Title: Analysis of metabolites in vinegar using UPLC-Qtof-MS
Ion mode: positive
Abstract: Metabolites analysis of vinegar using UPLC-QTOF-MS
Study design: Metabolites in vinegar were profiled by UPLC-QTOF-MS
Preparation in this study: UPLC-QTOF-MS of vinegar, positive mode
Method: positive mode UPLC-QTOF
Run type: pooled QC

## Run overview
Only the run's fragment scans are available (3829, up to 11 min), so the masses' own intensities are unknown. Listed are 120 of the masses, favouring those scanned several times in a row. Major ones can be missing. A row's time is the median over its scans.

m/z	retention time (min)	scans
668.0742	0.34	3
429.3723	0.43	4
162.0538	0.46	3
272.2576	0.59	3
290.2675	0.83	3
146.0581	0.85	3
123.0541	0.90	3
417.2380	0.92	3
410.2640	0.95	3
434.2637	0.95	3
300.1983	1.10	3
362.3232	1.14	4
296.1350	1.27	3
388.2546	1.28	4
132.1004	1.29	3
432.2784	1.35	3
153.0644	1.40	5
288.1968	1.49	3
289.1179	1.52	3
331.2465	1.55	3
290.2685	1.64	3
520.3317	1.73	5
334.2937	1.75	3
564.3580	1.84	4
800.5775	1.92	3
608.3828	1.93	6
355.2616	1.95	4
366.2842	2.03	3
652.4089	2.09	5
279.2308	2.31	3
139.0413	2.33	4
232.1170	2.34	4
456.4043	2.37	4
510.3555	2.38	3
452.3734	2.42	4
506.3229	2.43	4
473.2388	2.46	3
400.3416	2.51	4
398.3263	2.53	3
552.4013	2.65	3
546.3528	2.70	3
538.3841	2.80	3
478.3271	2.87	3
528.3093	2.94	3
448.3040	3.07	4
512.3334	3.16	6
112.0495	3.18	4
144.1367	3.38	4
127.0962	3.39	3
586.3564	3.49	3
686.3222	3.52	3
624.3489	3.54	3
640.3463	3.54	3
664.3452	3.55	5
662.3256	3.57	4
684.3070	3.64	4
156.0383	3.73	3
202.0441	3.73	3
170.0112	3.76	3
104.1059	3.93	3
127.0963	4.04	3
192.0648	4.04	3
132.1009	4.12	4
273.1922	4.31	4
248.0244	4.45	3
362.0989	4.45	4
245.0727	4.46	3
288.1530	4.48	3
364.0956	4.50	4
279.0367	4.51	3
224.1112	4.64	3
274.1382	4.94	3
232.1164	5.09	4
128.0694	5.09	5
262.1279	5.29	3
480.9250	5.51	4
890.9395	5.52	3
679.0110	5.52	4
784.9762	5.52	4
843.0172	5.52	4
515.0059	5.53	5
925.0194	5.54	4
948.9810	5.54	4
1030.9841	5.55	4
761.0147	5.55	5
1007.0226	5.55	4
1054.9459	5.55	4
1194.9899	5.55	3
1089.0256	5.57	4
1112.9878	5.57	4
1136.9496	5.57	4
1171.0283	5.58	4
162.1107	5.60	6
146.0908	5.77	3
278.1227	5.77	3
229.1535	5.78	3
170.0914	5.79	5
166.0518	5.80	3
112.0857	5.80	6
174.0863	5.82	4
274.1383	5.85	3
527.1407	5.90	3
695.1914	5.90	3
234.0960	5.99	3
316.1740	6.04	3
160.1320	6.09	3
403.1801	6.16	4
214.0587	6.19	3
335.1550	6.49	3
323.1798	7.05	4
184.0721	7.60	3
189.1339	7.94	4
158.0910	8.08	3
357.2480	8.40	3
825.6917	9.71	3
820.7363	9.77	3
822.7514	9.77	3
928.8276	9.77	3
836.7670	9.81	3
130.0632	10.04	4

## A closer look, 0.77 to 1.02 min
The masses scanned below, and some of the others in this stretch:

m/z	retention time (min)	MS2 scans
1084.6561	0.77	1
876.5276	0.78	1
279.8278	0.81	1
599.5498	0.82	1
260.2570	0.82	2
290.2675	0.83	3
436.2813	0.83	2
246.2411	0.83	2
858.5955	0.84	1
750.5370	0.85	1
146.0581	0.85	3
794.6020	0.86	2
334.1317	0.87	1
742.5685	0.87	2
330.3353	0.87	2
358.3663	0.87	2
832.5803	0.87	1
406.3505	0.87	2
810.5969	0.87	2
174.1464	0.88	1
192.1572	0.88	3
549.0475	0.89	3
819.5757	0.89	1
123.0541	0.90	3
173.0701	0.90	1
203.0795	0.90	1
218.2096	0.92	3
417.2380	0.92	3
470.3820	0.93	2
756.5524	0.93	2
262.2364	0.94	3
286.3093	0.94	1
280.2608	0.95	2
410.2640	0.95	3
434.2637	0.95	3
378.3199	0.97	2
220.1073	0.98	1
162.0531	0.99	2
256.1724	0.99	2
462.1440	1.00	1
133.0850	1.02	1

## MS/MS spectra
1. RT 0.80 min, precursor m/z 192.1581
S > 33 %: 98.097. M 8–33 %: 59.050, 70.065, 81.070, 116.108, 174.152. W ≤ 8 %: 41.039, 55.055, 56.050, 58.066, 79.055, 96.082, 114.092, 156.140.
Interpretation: [M+H]+, C9H21NO3, CC(O)CN(CC(C)O)CC(C)O, Triisopropanolamine [level 2].
Annotated peaks:
- 41.039: C3H5+
- 55.055: C4H7+
- 56.050: C3H6N+
- 58.066: C3H8N+
- 59.050: C3H7O+
- 70.065: C4H8N+
- 79.055: C6H7+
- 81.070: C6H9+
- 96.082: C6H10N+
- 98.097: C6H12N+
- 114.092: C6H12NO+
- 116.108: C6H14NO+

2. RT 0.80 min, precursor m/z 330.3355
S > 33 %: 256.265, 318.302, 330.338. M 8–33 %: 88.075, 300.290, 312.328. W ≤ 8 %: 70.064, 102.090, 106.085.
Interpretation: Ion formula probably C20H44NO2+.
Annotated peaks:
- 256.265: C16H34NO+
- 300.290: C18H38NO2+
- 312.328: C20H42NO+
- 330.338: precursor

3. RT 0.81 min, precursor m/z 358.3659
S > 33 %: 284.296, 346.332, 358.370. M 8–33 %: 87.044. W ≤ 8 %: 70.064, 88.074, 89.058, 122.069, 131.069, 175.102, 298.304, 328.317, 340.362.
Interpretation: Ion formula probably C22H48NO2+.
Annotated peaks:
- 87.044: C4H7O2+
- 88.074: C4H10NO+
- 284.296: C18H38NO+
- 328.317: C20H42NO2+
- 358.370: precursor

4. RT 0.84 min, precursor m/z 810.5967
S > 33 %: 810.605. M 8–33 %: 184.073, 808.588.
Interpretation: Tentatively the lipid PC 38:4 (C46H84NO8P, [M+H]+). Another ion of the same compound would help confirm this.

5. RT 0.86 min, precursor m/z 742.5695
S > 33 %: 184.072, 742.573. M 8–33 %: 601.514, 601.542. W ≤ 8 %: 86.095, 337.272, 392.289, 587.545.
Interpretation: ether phosphatidylcholine; PC O-34:3; C42H80NO7P; [M+H]+. Sum composition; the individual chains are not resolved.
Annotated peaks:
- 184.072: C5H15NO4P+
- 337.272: C21H37O3+
- 742.573: precursor

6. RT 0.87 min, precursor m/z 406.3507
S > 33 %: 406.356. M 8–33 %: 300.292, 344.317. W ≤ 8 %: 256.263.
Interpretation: Ion formula C22H48NO5+; adduct and structure open. Likely class: Organonitrogen compounds. May be an in-source fragment.
Annotated peaks:
- 256.263: C16H34NO+
- 300.292: C18H38NO2+
- 344.317: C20H42NO3+
- 406.356: precursor

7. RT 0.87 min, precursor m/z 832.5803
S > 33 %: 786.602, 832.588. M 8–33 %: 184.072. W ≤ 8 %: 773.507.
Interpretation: Comes out with scan 4, and together they fit one molecule, C46H84NO8P, as [M+H]+ there and [M+Na]+ here. That would make the ion C46H84NNaO8P+.

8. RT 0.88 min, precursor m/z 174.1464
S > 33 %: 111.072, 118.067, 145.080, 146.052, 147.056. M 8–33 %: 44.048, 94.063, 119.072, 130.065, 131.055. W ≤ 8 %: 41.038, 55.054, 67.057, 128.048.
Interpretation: By mass alone: 44.048 C2H6N+. No formula scored well. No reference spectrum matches.

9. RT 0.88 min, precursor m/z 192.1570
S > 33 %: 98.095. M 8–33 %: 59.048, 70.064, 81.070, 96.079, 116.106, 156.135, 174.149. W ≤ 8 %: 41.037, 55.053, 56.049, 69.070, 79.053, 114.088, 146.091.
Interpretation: [M+H]+ of C9H21NO3, probably Triisopropanolamine, CC(O)CN(CC(C)O)CC(C)O. Likely class: Organonitrogen compounds.
Annotated peaks:
- 41.037: C3H5+
- 55.053: C4H7+
- 56.049: C3H6N+
- 59.048: C3H7O+
- 69.070: C5H9+
- 70.064: C4H8N+
- 81.070: C6H9+
- 96.079: C6H10N+
- 98.095: C6H12N+
- 116.106: C6H14NO+
- 174.149: C9H20NO2+
Ranked candidates for C9H21NO3 [M+H]+:
- 85% Triisopropanolamine, CC(O)CN(CC(C)O)CC(C)O
- 15% not listed

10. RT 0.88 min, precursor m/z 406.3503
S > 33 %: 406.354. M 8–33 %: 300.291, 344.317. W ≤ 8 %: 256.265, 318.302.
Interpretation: Ion formula C22H48NO5+; adduct and structure open. May be an in-source fragment.
Annotated peaks:
- 256.265: C16H34NO+
- 300.291: C18H38NO2+
- 318.302: C18H40NO3+
- 344.317: C20H42NO3+
- 406.354: precursor

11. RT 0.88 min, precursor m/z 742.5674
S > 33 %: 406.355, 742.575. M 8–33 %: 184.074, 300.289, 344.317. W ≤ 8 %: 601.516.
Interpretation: Ion C42H81NO7P+, likely [M+H]+ of C42H80NO7P; structure open. Likely class: Glycerophospholipids. A better scan would help confirm this.
Annotated peaks:
- 300.289: C18H38NO2+
- 344.317: C20H42NO3+
- 601.516: C39H69O4+
- 742.575: precursor

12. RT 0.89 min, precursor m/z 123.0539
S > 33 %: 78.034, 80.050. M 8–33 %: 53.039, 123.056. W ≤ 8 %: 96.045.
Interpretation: [M+H]+ of Nicotinamide (C6H6N2O); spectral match. N=C(O)c1cccnc1. Belongs to Pyridines and derivatives.
Annotated peaks:
- 53.039: C4H5+
- 78.034: C5H4N+
- 80.050: C5H6N+
- 96.045: C5H6NO+
- 123.056: precursor

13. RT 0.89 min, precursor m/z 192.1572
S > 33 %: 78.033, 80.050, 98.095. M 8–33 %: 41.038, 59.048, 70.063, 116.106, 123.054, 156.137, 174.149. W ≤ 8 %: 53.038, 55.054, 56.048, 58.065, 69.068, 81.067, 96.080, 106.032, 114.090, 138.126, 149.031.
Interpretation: [M+H]+ of C9H21NO3; best candidate, uncertain: Triisopropanolamine, CC(O)CN(CC(C)O)CC(C)O.
Annotated peaks:
- 41.038: C3H5+
- 53.038: C4H5+
- 55.054: C4H7+
- 59.048: C3H7O+
- 70.063: C4H8N+
- 80.050: C5H6N+
- 96.080: C6H10N+
- 98.095: C6H12N+
- 114.090: C6H12NO+
- 116.106: C6H14NO+
- 156.137: C9H18NO+
- 174.149: C9H20NO2+
Ranked candidates for C9H21NO3 [M+H]+:
- 53% Triisopropanolamine, CC(O)CN(CC(C)O)CC(C)O
- 47% not listed

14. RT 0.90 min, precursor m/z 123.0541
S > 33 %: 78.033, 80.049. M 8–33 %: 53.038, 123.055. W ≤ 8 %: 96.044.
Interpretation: Putatively Nicotinamide (C6H6N2O, [M+H]+): N=C(O)c1cccnc1. Compound class: Organoheterocyclic compounds / Pyridines and derivatives.
Annotated peaks:
- 53.038: C4H5+
- 78.033: C5H4N+
- 80.049: C5H6N+
- 96.044: C5H6NO+
- 123.055: precursor

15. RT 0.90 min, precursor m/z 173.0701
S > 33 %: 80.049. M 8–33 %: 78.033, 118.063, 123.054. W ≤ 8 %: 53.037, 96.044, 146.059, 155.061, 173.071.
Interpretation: Ion C10H9N2O+, likely [M+H]+ of C10H8N2O; structure open.
Annotated peaks:
- 53.037: C4H5+
- 78.033: C5H4N+
- 80.049: C5H6N+
- 96.044: C5H6NO+
- 118.063: C8H8N+
- 123.054: C6H7N2O+
- 146.059: C9H8NO+
- 155.061: C10H7N2+
- 173.071: precursor
Ranked candidates for C10H8N2O [M+H]+:
- 14% C#CC=CNC(=O)c1cccnc1 (in silico)
- 13% pyridin-3-yl(1H-pyrrol-2-yl)methanone, O=C(c1cccnc1)c1ccc[nH]1
- 73% not listed

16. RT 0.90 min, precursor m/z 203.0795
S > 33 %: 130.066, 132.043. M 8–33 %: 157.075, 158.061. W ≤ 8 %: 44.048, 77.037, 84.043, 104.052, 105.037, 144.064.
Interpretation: Ion C11H11N2O2+, likely [M+H]+ of C11H10N2O2; structure open.
Annotated peaks:
- 44.048: C2H6N+
- 77.037: C6H5+
- 84.043: C4H6NO+
- 130.066: C9H8N+
- 132.043: C8H6NO+
- 157.075: C10H9N2+
- 158.061: C10H8NO+
Ranked candidates for C11H10N2O2 [M+H]+:
- 26% Vasicinone, O=c1c2ccccc2nc2n1CCC2O
- 3% O=C1c2ccccc2N2CC3NC3C12O
- 71% not listed

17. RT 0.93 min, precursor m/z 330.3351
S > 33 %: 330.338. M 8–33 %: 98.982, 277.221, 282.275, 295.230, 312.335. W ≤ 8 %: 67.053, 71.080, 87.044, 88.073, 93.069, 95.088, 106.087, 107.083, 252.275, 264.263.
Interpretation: By mass alone: 106.087 C4H12NO2+, 87.044 C4H7O2+. No formula scored well. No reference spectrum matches.

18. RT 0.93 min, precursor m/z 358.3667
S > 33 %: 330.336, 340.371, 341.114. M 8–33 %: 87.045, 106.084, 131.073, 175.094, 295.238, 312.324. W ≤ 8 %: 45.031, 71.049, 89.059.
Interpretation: Mass differences fit C2H4 to 330.336, C2H6O to 312.324. By mass alone: 89.059 C4H9O2+, 87.045 C4H7O2+. No formula scored well. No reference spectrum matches.

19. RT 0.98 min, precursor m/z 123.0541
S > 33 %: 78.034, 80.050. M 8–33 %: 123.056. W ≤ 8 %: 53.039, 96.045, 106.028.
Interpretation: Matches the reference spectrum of Nicotinamide. Formula C6H6N2O, ion [M+H]+, structure c1ncccc1C(=N)O. Isomers are not excluded. (Pyridines and derivatives).
Annotated peaks:
- 53.039: C4H5+
- 78.034: C5H4N+
- 80.050: C5H6N+
- 96.045: C5H6NO+
- 106.028: C6H4NO+
- 123.056: precursor

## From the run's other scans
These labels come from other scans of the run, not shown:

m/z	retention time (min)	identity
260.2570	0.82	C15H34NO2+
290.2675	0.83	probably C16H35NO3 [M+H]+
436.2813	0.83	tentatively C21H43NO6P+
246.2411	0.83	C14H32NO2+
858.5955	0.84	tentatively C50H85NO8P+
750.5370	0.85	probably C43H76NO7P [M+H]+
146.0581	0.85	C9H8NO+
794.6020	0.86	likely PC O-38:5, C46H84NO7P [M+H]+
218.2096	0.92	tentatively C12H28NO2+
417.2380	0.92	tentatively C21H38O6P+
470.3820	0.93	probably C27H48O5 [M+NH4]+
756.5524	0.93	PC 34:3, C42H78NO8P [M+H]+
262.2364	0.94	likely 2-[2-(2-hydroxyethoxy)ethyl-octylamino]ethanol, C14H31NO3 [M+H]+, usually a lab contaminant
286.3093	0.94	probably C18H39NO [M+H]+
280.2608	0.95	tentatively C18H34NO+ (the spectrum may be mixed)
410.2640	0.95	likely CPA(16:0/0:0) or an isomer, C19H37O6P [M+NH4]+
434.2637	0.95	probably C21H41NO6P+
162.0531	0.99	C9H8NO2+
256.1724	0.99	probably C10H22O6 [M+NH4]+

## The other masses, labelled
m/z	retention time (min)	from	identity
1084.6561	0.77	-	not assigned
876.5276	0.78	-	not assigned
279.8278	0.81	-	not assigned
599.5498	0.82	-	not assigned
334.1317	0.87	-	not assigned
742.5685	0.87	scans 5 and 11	PC O-34:3, C42H80NO7P [M+H]+
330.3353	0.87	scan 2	tentatively C20H44NO2+
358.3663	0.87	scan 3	tentatively C22H48NO2+
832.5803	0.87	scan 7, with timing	probably [M+Na]+ of the molecule that gives 810.5969 (tentatively PC 38:4)
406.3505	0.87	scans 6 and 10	C22H48NO5+
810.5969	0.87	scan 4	tentatively PC 38:4, C46H84NO8P [M+H]+
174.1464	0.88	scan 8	not assigned
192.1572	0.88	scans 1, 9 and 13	putatively Triisopropanolamine, C9H21NO3 [M+H]+, usually a lab contaminant
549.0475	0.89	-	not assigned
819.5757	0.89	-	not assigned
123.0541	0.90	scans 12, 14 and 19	putatively Nicotinamide, C6H6N2O [M+H]+
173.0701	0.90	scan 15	probably C10H8N2O [M+H]+
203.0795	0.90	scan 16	probably C11H10N2O2 [M+H]+
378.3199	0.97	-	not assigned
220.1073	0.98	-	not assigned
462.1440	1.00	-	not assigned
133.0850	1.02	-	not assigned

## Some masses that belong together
- At 0.87 min, 2 masses probably come from one molecule, tentatively PC 38:4 (C46H84NO8P): 810.5969 [M+H]+ and 832.5803 [M+Na]+.